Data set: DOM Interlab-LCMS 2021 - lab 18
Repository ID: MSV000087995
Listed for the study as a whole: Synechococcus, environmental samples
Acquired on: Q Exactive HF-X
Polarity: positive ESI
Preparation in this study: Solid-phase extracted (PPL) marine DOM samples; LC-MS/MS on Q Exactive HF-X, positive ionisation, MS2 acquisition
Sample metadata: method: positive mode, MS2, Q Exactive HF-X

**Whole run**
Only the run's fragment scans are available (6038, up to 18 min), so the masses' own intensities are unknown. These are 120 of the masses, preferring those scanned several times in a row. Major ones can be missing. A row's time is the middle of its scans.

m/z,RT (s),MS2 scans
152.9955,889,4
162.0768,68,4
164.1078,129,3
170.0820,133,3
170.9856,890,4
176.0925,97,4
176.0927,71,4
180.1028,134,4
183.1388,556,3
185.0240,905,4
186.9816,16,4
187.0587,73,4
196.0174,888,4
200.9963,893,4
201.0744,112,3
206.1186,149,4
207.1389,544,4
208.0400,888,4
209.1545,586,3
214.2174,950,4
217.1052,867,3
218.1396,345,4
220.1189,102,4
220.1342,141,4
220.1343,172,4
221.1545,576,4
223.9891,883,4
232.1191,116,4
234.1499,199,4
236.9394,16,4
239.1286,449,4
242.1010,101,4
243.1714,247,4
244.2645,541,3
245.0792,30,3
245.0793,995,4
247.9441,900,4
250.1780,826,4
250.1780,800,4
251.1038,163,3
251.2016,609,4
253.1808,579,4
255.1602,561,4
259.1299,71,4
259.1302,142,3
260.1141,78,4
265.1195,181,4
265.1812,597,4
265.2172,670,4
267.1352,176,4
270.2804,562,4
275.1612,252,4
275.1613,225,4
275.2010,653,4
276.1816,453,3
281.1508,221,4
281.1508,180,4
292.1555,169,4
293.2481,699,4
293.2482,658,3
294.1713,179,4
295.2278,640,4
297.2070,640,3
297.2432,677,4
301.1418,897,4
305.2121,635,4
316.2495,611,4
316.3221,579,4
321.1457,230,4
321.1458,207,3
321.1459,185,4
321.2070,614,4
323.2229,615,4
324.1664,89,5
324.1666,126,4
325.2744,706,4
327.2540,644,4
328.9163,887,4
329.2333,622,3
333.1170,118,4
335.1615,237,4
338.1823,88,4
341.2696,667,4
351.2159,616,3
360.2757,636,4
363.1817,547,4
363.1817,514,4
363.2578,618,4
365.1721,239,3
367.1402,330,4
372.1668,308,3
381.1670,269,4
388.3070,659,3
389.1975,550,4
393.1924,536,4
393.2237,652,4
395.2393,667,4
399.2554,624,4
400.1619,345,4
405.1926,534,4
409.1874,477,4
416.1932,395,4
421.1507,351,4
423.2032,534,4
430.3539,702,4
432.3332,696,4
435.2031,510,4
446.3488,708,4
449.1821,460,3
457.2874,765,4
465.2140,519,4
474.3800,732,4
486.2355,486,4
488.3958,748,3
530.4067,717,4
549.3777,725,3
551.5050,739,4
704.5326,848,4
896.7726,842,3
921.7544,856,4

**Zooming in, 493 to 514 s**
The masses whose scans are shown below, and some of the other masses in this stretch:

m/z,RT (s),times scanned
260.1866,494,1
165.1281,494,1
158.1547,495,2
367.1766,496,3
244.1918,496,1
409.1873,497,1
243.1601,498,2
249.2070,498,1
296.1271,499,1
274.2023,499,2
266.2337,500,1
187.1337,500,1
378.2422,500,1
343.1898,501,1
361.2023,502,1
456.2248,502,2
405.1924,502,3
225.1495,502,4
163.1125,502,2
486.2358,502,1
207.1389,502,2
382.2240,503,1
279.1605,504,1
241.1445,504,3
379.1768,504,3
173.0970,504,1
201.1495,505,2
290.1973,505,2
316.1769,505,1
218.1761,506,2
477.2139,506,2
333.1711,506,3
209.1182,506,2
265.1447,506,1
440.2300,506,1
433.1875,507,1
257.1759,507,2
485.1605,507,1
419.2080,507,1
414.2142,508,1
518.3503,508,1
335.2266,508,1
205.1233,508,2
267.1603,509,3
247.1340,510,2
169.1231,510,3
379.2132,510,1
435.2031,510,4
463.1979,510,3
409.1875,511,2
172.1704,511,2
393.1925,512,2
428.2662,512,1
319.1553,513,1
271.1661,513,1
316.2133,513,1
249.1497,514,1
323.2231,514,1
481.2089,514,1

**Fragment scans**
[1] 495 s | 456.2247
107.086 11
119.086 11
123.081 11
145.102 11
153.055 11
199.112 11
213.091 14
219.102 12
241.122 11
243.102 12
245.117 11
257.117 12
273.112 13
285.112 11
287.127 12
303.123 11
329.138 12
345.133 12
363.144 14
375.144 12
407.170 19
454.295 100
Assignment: By mass alone: 145.102 C11H13+, 119.086 C9H11+, 107.086 C8H11+. Formula: undetermined. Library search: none.

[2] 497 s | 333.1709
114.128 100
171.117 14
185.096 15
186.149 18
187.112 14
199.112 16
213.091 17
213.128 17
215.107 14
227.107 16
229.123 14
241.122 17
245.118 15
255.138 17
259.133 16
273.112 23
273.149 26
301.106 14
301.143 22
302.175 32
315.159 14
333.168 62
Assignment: Neutral losses: H2O to 315.159, CH4O to 301.143, C2H4O2 to 273.149, C6H10O4 to 187.112. By mass alone: 171.117 C13H15+, 114.128 C7H16N+. Formula: undetermined. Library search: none.

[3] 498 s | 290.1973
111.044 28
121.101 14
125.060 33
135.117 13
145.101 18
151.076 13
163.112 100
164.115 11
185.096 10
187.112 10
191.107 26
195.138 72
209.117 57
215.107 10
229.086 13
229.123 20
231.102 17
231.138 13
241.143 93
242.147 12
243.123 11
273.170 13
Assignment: C14H28NO5+; most likely C14H24O5 as [M+NH4]+. No structure assigned. Estimated probability 1.00.
Assigned peaks:
273.170 C14H25O5+ (NH3 lost)
241.143 C13H21O4+
209.117 C12H17O3+
195.138 C12H19O2+
191.107 C12H15O2+
187.112 C13H15O+
163.112 C11H15O+
151.076 C9H11O2+
145.101 C11H13+
135.117 C10H15+
125.060 C7H9O2+
121.101 C9H13+
111.044 C6H7O2+

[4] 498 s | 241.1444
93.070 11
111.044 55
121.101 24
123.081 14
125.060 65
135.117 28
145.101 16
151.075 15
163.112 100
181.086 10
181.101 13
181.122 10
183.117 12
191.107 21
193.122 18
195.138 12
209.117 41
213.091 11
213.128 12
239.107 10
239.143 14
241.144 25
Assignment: The ion is C13H21O4+. Estimated probability 1.00.
Assigned peaks:
241.144 C13H21O4+ precursor
209.117 C12H17O3+ (CH4O lost)
195.138 C12H19O2+ (CH2O2 lost)
193.122 C12H17O2+ (CH4O2 lost)
191.107 C12H15O2+
181.122 C11H17O2+ (C2H4O2 lost)
181.086 C10H13O3+ (C3H8O lost)
163.112 C11H15O+ (C2H6O3 lost)
151.075 C9H11O2+ (C4H10O2 lost)
145.101 C11H13+
135.117 C10H15+
125.060 C7H9O2+
123.081 C8H11O+
121.101 C9H13+
111.044 C6H7O2+
93.070 C7H9+

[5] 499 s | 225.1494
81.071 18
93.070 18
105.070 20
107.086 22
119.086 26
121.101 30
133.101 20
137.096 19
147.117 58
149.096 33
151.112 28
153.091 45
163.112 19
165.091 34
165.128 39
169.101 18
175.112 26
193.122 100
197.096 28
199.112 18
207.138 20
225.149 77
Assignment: The ion is C13H21O3+. Estimated probability 1.00.
Assigned peaks:
225.149 C13H21O3+ precursor
207.138 C13H19O2+ (H2O lost)
193.122 C12H17O2+ (CH4O lost)
175.112 C12H15O+
165.128 C11H17O+ (C2H4O2 lost)
165.091 C10H13O2+ (C3H8O lost)
163.112 C11H15O+ (C2H6O2 lost)
153.091 C9H13O2+ (C4H8O lost)
151.112 C10H15O+ (C3H6O2 lost)
149.096 C10H13O+ (C3H8O2 lost)
147.117 C11H15+ (C2H6O3 lost)
137.096 C9H13O+ (C4H8O2 lost)
133.101 C10H13+ (C3H8O3 lost)
121.101 C9H13+
119.086 C9H11+
107.086 C8H11+
105.070 C8H9+
93.070 C7H9+
81.071 C6H9+

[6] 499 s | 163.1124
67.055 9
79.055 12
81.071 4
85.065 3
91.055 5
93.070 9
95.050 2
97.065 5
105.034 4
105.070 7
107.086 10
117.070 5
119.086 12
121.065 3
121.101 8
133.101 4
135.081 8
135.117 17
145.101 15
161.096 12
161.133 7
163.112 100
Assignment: The ion is C11H15O+. Estimated probability 1.00.
Assigned peaks:
163.112 C11H15O+ precursor
145.101 C11H13+ (H2O lost)
135.117 C10H15+ (CO lost)
135.081 C9H11O+ (C2H4 lost)
133.101 C10H13+ (CH2O lost)
121.101 C9H13+ (C2H2O lost)
121.065 C8H9O+ (C3H6 lost)
119.086 C9H11+ (C2H4O lost)
117.070 C9H9+ (C2H6O lost)
107.086 C8H11+ (C3H4O lost)
105.070 C8H9+ (C3H6O lost)
105.034 C7H5O+ (C4H10 lost)
97.065 C6H9O+ (C5H6 lost)
95.050 C6H7O+ (C5H8 lost)
93.070 C7H9+ (C4H6O lost)
91.055 C7H7+ (C4H8O lost)
85.065 C5H9O+ (C6H6 lost)
81.071 C6H9+ (C5H6O lost)
79.055 C6H7+ (C5H8O lost)
67.055 C5H7+ (C6H8O lost)

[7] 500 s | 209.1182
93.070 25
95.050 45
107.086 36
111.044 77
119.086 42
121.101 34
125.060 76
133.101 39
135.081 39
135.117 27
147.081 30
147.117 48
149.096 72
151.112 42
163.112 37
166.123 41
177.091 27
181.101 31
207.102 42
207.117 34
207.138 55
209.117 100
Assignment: The ion is C12H17O3+. Estimated probability 1.00.
Assigned peaks:
209.117 C12H17O3+ precursor
177.091 C11H13O2+ (CH4O lost)
163.112 C11H15O+ (CH2O2 lost)
151.112 C10H15O+ (C2H2O2 lost)
149.096 C10H13O+ (C2H4O2 lost)
147.117 C11H15+ (CH2O3 lost)
147.081 C10H11O+ (C2H6O2 lost)
135.117 C10H15+ (C2H2O3 lost)
135.081 C9H11O+ (C3H6O2 lost)
133.101 C10H13+ (C2H4O3 lost)
125.060 C7H9O2+ (C5H8O lost)
121.101 C9H13+ (C3H4O3 lost)
119.086 C9H11+ (C3H6O3 lost)
111.044 C6H7O2+ (C6H10O lost)
107.086 C8H11+
95.050 C6H7O+
93.070 C7H9+

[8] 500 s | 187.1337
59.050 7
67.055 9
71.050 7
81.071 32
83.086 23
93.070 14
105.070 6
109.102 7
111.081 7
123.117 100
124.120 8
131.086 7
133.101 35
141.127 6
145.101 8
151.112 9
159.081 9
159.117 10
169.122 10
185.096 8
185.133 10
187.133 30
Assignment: The ion is C10H19O3+. May be an in-source fragment. Estimated probability 1.00.
Assigned peaks:
187.133 C10H19O3+ precursor
169.122 C10H17O2+ (H2O lost)
151.112 C10H15O+ (2 H2O lost)
141.127 C9H17O+ (CH2O2 lost)
133.101 C10H13+ (3 H2O lost)
123.117 C9H15+ (CH2O2 + H2O lost)
111.081 C7H11O+ (C3H8O2 lost)
109.102 C8H13+ (C2H6O3 lost)
105.070 C8H9+
93.070 C7H9+
83.086 C6H11+
81.071 C6H9+
71.050 C4H7O+
67.055 C5H7+
59.050 C3H7O+

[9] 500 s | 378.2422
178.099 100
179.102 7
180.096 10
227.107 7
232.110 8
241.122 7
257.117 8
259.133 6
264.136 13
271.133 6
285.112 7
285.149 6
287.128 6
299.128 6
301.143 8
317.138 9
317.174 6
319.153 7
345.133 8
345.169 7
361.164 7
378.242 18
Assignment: Candidate ion formulas, none certain: C18H37NO5P+, score 0.08. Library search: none.

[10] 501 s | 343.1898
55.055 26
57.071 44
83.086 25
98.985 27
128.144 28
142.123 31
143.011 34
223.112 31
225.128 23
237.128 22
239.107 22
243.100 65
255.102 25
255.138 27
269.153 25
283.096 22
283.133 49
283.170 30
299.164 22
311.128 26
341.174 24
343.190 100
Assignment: Likely calcium adduct ion: CaC13H32N2O4Na+. Estimated probability 0.55.

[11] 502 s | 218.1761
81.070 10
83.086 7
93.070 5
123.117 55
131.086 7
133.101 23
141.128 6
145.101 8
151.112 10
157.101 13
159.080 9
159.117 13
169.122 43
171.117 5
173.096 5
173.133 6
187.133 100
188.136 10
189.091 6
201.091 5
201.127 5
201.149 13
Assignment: C11H24NO3+; most likely C11H20O3 as [M+NH4]+. No structure assigned. Estimated probability 1.00.
Assigned peaks:
201.149 C11H21O3+ (NH3 lost)
187.133 C10H19O3+ (CH5N lost)
169.122 C10H17O2+
151.112 C10H15O+
141.128 C9H17O+ (C2H7NO2 lost)
133.101 C10H13+
123.117 C9H15+
93.070 C7H9+
83.086 C6H11+
81.070 C6H9+

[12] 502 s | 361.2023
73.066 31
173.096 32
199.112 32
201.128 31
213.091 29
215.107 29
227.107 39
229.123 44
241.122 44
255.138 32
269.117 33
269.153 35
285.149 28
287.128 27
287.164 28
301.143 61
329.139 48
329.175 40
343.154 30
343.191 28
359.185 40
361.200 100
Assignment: C21H29O5+; most likely C21H28O5 as [M+H]+. No structure assigned. Estimated probability 0.93.
Assigned peaks:
361.200 C21H29O5+ precursor
343.191 C21H27O4+ (H2O lost)
329.175 C20H25O4+ (CH4O lost)
301.143 C18H21O4+ (C3H8O lost)
287.164 C18H23O3+ (C3H6O2 lost)
287.128 C17H19O4+ (C4H10O lost)
285.149 C18H21O3+ (C3H8O2 lost)
269.153 C18H21O2+ (C3H8O3 lost)
255.138 C17H19O2+
241.122 C16H17O2+
229.123 C15H17O2+
227.107 C15H15O2+
215.107 C14H15O2+
213.091 C14H13O2+
201.128 C14H17O+
199.112 C14H15O+
173.096 C12H13O+
73.066 C4H9O+

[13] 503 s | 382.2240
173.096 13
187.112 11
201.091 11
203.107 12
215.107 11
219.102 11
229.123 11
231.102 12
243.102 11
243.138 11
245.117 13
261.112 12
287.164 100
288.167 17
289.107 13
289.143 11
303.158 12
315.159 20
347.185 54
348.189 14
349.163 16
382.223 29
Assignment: The ion is C20H32NO6+. Estimated probability 0.91.
Assigned peaks:
382.223 C20H32NO6+ precursor
347.185 C20H27O5+ (H2O + NH3 lost)
315.159 C19H23O4+
289.143 C17H21O4+
287.164 C18H23O3+
219.102 C13H15O3+
203.107 C13H15O2+
201.091 C13H13O2+
187.112 C13H15O+
173.096 C12H13O+

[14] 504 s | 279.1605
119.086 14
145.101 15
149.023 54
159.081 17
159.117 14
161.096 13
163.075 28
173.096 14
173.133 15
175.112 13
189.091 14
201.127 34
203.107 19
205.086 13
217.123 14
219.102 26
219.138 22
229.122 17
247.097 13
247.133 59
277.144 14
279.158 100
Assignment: C16H23O4+; most likely C16H22O4 as [M+H]+. No structure assigned. Estimated probability 0.92.
Assigned peaks:
279.158 C16H23O4+ precursor
247.133 C15H19O3+ (CH4O lost)
229.122 C15H17O2+
219.138 C14H19O2+ (C2H4O2 lost)
219.102 C13H15O3+ (C3H8O lost)
217.123 C14H17O2+ (C2H6O2 lost)
205.086 C12H13O3+ (C4H10O lost)
203.107 C13H15O2+ (C3H8O2 lost)
201.127 C14H17O+ (C2H6O3 lost)
189.091 C12H13O2+ (C4H10O2 lost)
175.112 C12H15O+
173.133 C13H17+
173.096 C12H13O+
163.075 C10H11O2+
161.096 C11H13O+
159.117 C12H15+
159.081 C11H11O+
149.023 C8H5O3+
145.101 C11H13+
119.086 C9H11+

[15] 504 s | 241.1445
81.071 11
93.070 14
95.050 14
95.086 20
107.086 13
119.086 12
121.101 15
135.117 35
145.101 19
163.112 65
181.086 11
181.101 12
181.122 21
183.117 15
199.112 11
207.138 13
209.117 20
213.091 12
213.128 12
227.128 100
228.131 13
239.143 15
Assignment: C13H21O4+; most likely C13H20O4 as [M+H]+. No structure assigned. Estimated probability 0.94.
Assigned peaks:
227.128 C12H19O4+ (CH2 lost)
209.117 C12H17O3+ (CH4O lost)
181.122 C11H17O2+ (C2H4O2 lost)
181.086 C10H13O3+ (C3H8O lost)
163.112 C11H15O+ (C2H6O3 lost)
145.101 C11H13+
135.117 C10H15+
121.101 C9H13+
119.086 C9H11+
107.086 C8H11+
95.086 C7H11+
95.050 C6H7O+
93.070 C7H9+
81.071 C6H9+

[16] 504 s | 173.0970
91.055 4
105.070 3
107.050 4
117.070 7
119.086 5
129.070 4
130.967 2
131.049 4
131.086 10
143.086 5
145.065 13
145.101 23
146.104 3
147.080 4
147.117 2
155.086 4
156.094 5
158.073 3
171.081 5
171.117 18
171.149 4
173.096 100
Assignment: The ion is C12H13O+. Estimated probability 0.99.
Assigned peaks:
173.096 C12H13O+ precursor
158.073 C11H10O+•
156.094 C12H12+•
155.086 C12H11+ (H2O lost)
147.080 C10H11O+ (C2H2 lost)
145.101 C11H13+ (CO lost)
145.065 C10H9O+ (C2H4 lost)
143.086 C11H11+ (CH2O lost)
131.086 C10H11+ (C2H2O lost)
131.049 C9H7O+ (C3H6 lost)
129.070 C10H9+ (C2H4O lost)
119.086 C9H11+ (C3H2O lost)
117.070 C9H9+ (C3H4O lost)
107.050 C7H7O+ (C5H6 lost)
105.070 C8H9+ (C4H4O lost)
91.055 C7H7+ (C5H6O lost)

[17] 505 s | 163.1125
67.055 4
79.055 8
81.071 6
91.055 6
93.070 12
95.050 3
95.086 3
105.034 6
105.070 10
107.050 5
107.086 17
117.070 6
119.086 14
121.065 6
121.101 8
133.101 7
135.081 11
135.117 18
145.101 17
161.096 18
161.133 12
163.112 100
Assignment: The ion is C11H15O+. Estimated probability 1.00.
Assigned peaks:
163.112 C11H15O+ precursor
145.101 C11H13+ (H2O lost)
135.117 C10H15+ (CO lost)
135.081 C9H11O+ (C2H4 lost)
133.101 C10H13+ (CH2O lost)
121.101 C9H13+ (C2H2O lost)
121.065 C8H9O+ (C3H6 lost)
119.086 C9H11+ (C2H4O lost)
117.070 C9H9+ (C2H6O lost)
107.086 C8H11+ (C3H4O lost)
107.050 C7H7O+ (C4H8 lost)
105.070 C8H9+ (C3H6O lost)
105.034 C7H5O+ (C4H10 lost)
95.086 C7H11+ (C4H4O lost)
95.050 C6H7O+ (C5H8 lost)
93.070 C7H9+ (C4H6O lost)
91.055 C7H7+ (C4H8O lost)
81.071 C6H9+ (C5H6O lost)
79.055 C6H7+ (C5H8O lost)
67.055 C5H7+ (C6H8O lost)

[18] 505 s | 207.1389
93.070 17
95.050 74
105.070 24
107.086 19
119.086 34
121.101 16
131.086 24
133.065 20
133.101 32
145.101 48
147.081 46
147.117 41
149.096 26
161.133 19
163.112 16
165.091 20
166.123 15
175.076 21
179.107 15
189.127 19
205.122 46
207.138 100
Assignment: The ion is C13H19O2+. Estimated probability 1.00.
Assigned peaks:
207.138 C13H19O2+ precursor
189.127 C13H17O+ (H2O lost)
179.107 C11H15O2+ (C2H4 lost)
165.091 C10H13O2+ (C3H6 lost)
163.112 C11H15O+ (C2H4O lost)
161.133 C12H17+ (CH2O2 lost)
149.096 C10H13O+ (C3H6O lost)
147.117 C11H15+ (C2H4O2 lost)
147.081 C10H11O+ (C3H8O lost)
145.101 C11H13+ (C2H6O2 lost)
133.101 C10H13+ (C3H6O2 lost)
133.065 C9H9O+ (C4H10O lost)
131.086 C10H11+ (C3H8O2 lost)
121.101 C9H13+ (C4H6O2 lost)
119.086 C9H11+ (C4H8O2 lost)
107.086 C8H11+
105.070 C8H9+
95.050 C6H7O+
93.070 C7H9+

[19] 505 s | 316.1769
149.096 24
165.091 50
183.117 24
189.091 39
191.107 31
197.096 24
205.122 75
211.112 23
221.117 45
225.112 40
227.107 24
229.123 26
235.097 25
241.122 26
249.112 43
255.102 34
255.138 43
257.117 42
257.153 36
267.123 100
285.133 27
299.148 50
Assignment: C15H26NO6+; most likely C15H22O6 as [M+NH4]+. No structure assigned. Estimated probability 0.99.
Assigned peaks:
299.148 C15H23O6+ (NH3 lost)
285.133 C14H21O6+ (CH5N lost)
267.123 C14H19O5+
249.112 C14H17O4+
235.097 C13H15O4+
227.107 C15H15O2+
225.112 C12H17O4+ (C3H9NO2 lost)
221.117 C13H17O3+
205.122 C13H17O2+
197.096 C14H13O+
191.107 C12H15O2+
189.091 C12H13O2+
183.117 C14H15+
165.091 C10H13O2+
149.096 C10H13O+

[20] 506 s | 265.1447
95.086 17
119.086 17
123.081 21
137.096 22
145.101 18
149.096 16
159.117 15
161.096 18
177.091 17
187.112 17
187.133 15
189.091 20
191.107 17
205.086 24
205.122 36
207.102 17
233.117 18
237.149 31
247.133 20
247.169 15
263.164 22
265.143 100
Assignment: The ion is C15H21O4+. Estimated probability 1.00.
Assigned peaks:
265.143 C15H21O4+ precursor
247.133 C15H19O3+ (H2O lost)
237.149 C14H21O3+ (CO lost)
233.117 C14H17O3+ (CH4O lost)
207.102 C12H15O3+ (C3H6O lost)
205.122 C13H17O2+ (C2H4O2 lost)
205.086 C12H13O3+ (C3H8O lost)
191.107 C12H15O2+ (C3H6O2 lost)
189.091 C12H13O2+ (C3H8O2 lost)
187.112 C13H15O+ (C2H6O3 lost)
177.091 C11H13O2+ (C4H8O2 lost)
161.096 C11H13O+
159.117 C12H15+
149.096 C10H13O+
145.101 C11H13+
137.096 C9H13O+
123.081 C8H11O+
119.086 C9H11+
95.086 C7H11+

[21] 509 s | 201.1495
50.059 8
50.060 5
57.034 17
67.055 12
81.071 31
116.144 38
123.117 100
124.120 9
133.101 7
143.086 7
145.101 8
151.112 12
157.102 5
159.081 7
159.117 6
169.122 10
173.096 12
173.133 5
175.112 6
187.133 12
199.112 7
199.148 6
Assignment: Elutes with scan 11, and together they fit one molecule, C11H20O3, as [M+NH4]+ there and [M+H]+ here. So this ion is probably C11H21O3+.
Assigned peaks:
187.133 C10H19O3+ (CH2 lost)
169.122 C10H17O2+ (CH4O lost)
151.112 C10H15O+
133.101 C10H13+
123.117 C9H15+ (C2H6O3 lost)
81.071 C6H9+
67.055 C5H7+
57.034 C3H5O+

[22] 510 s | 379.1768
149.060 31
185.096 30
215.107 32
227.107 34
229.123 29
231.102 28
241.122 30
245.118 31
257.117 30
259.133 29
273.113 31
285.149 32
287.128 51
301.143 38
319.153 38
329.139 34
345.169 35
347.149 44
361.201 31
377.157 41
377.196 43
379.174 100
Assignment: C20H27O7+; most likely C20H26O7 as [M+H]+. No structure assigned. Estimated probability 0.91.
Possible structures for C20H26O7 [M+H]+ (probability):
COC(=O)CC1OC(=O)C=C2C3(C)CCCC(C)(C(C)=O)C3C(O)C3OC213 0.20
COC1C2OC(=O)C(C2C(C)C)C2C3OC3C3(CC(C(C)=O)C(=O)O3)C12C (in silico) 0.12
none of these 0.68
Assigned peaks:
379.174 C20H27O7+ precursor
347.149 C19H23O6+ (CH4O lost)
329.139 C19H21O5+
319.153 C18H23O5+ (C2H4O2 lost)
301.143 C18H21O4+ (C2H6O3 lost)
287.128 C17H19O4+ (C3H8O3 lost)
285.149 C18H21O3+ (C2H6O4 lost)
273.113 C16H17O4+
259.133 C16H19O3+
257.117 C16H17O3+
245.118 C15H17O3+
241.122 C16H17O2+
231.102 C14H15O3+
229.123 C15H17O2+
227.107 C15H15O2+
215.107 C14H15O2+
185.096 C13H13O+
149.060 C9H9O2+

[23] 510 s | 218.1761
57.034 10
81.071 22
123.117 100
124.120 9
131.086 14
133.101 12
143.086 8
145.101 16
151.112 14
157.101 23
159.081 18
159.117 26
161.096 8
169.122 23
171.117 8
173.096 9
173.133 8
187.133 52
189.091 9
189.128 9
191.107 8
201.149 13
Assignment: C11H24NO3+; most likely C11H20O3 as [M+NH4]+. No structure assigned. Estimated probability 1.00.
Assigned peaks:
201.149 C11H21O3+ (NH3 lost)
187.133 C10H19O3+ (CH5N lost)
169.122 C10H17O2+
151.112 C10H15O+
133.101 C10H13+
123.117 C9H15+
81.071 C6H9+
57.034 C3H5O+

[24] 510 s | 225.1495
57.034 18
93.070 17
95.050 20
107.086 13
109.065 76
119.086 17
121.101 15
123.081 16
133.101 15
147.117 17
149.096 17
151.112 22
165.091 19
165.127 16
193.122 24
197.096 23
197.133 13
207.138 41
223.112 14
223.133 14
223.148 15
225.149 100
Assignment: The ion is C13H21O3+. Estimated probability 1.00.
Assigned peaks:
225.149 C13H21O3+ precursor
207.138 C13H19O2+ (H2O lost)
193.122 C12H17O2+ (CH4O lost)
165.127 C11H17O+ (C2H4O2 lost)
165.091 C10H13O2+ (C3H8O lost)
151.112 C10H15O+ (C3H6O2 lost)
149.096 C10H13O+ (C3H8O2 lost)
147.117 C11H15+ (C2H6O3 lost)
133.101 C10H13+ (C3H8O3 lost)
123.081 C8H11O+
121.101 C9H13+
119.086 C9H11+
109.065 C7H9O+
107.086 C8H11+
95.050 C6H7O+
93.070 C7H9+
57.034 C3H5O+

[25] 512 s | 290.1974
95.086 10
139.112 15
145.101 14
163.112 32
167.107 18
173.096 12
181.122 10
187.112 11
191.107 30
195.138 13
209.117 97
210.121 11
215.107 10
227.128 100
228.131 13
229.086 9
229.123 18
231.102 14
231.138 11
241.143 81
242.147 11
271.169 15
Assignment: C14H28NO5+; most likely C14H24O5 as [M+NH4]+. No structure assigned. Estimated probability 0.94.
Assigned peaks:
241.143 C13H21O4+
227.128 C12H19O4+
209.117 C12H17O3+
195.138 C12H19O2+
191.107 C12H15O2+
187.112 C13H15O+
181.122 C11H17O2+
173.096 C12H13O+
163.112 C11H15O+
145.101 C11H13+
139.112 C9H15O+
95.086 C7H11+

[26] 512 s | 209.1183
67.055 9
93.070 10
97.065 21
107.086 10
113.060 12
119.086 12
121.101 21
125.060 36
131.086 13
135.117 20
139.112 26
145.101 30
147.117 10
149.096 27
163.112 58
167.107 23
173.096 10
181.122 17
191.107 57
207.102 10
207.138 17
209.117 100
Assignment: The ion is C12H17O3+. Estimated probability 1.00.
Assigned peaks:
209.117 C12H17O3+ precursor
191.107 C12H15O2+ (H2O lost)
181.122 C11H17O2+ (CO lost)
173.096 C12H13O+ (2 H2O lost)
167.107 C10H15O2+ (C2H2O lost)
163.112 C11H15O+ (CH2O2 lost)
149.096 C10H13O+ (C2H4O2 lost)
147.117 C11H15+ (CH2O3 lost)
145.101 C11H13+ (CH2O2 + H2O lost)
139.112 C9H15O+ (C3H2O2 lost)
135.117 C10H15+ (C2H2O3 lost)
131.086 C10H11+ (C2H6O3 lost)
125.060 C7H9O2+ (C5H8O lost)
121.101 C9H13+ (C3H4O3 lost)
119.086 C9H11+ (C3H6O3 lost)
113.060 C6H9O2+ (C6H8O lost)
107.086 C8H11+
97.065 C6H9O+
93.070 C7H9+
67.055 C5H7+

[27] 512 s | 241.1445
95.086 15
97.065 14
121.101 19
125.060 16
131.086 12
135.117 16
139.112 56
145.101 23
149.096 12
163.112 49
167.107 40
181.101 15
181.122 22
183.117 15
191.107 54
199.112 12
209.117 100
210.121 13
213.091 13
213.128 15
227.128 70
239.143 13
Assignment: The ion is C13H21O4+. Estimated probability 1.00.
Assigned peaks:
227.128 C12H19O4+ (CH2 lost)
209.117 C12H17O3+ (CH4O lost)
191.107 C12H15O2+
181.122 C11H17O2+ (C2H4O2 lost)
167.107 C10H15O2+ (C3H6O2 lost)
163.112 C11H15O+ (C2H6O3 lost)
149.096 C10H13O+ (C3H8O3 lost)
145.101 C11H13+
139.112 C9H15O+
135.117 C10H15+
131.086 C10H11+
125.060 C7H9O2+
121.101 C9H13+
97.065 C6H9O+
95.086 C7H11+

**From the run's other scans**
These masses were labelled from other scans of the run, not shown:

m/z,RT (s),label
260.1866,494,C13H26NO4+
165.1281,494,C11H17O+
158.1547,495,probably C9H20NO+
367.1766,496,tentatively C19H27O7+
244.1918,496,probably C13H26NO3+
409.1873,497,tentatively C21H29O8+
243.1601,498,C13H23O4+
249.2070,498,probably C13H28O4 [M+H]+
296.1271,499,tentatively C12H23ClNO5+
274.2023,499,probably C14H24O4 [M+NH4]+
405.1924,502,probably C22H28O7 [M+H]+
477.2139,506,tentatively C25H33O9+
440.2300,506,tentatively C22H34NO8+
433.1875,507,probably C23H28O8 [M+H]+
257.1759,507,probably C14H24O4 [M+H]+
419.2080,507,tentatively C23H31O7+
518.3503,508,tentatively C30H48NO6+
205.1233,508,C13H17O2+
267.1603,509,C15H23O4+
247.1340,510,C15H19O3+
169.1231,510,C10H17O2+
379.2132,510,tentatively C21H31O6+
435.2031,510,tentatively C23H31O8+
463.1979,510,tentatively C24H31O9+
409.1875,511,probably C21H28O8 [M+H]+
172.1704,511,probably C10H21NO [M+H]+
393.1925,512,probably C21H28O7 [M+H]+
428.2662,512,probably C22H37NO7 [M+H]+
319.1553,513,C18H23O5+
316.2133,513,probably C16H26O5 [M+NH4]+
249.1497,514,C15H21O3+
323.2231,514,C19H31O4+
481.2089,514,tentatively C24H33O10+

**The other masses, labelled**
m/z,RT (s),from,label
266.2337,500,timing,probably [M+NH4]+ of the molecule that gives 249.2070 (C13H28O4)
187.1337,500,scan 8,C10H19O3+
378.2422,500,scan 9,not assigned
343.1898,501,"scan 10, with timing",probably [M+H-H2O]+ of the molecule that gives 361.2023 (C21H28O5)
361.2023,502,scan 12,probably C21H28O5 [M+H]+
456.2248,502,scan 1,not assigned
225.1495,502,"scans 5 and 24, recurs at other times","C13H21O3+ (perhaps background, or a peak's tail)"
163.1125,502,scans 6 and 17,C11H15O+
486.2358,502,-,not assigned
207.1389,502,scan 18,C13H19O2+
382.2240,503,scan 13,C20H32NO6+
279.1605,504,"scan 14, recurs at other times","probably C16H22O4 [M+H]+ (perhaps background, or a peak's tail)"
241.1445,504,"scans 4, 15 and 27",probably C13H20O4 [M+H]+
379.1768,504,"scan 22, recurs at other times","probably C20H26O7 [M+H]+ (perhaps background, or a peak's tail)"
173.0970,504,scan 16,C12H13O+
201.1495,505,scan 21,probably C11H20O3 [M+H]+
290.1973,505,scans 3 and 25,probably C14H24O5 [M+NH4]+
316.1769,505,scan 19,probably C15H22O6 [M+NH4]+
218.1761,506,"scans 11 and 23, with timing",probably [M+NH4]+ of the molecule that gives 201.1495 (C11H20O3)
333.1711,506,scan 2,not assigned
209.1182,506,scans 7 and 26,C12H17O3+
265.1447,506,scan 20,C15H21O4+
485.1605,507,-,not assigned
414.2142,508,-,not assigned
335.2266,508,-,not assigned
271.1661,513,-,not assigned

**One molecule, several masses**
- At 498 s, 2 masses probably come from one molecule, C13H28O4: 249.2070 [M+H]+ and 266.2337 [M+NH4]+.
- At 502 s, 2 masses probably come from one molecule, C21H28O5: 361.2023 [M+H]+ and 343.1898 [M+H-H2O]+.
- At 505 s, 2 masses probably come from one molecule, C11H20O3: 201.1495 [M+H]+ and 218.1761 [M+NH4]+.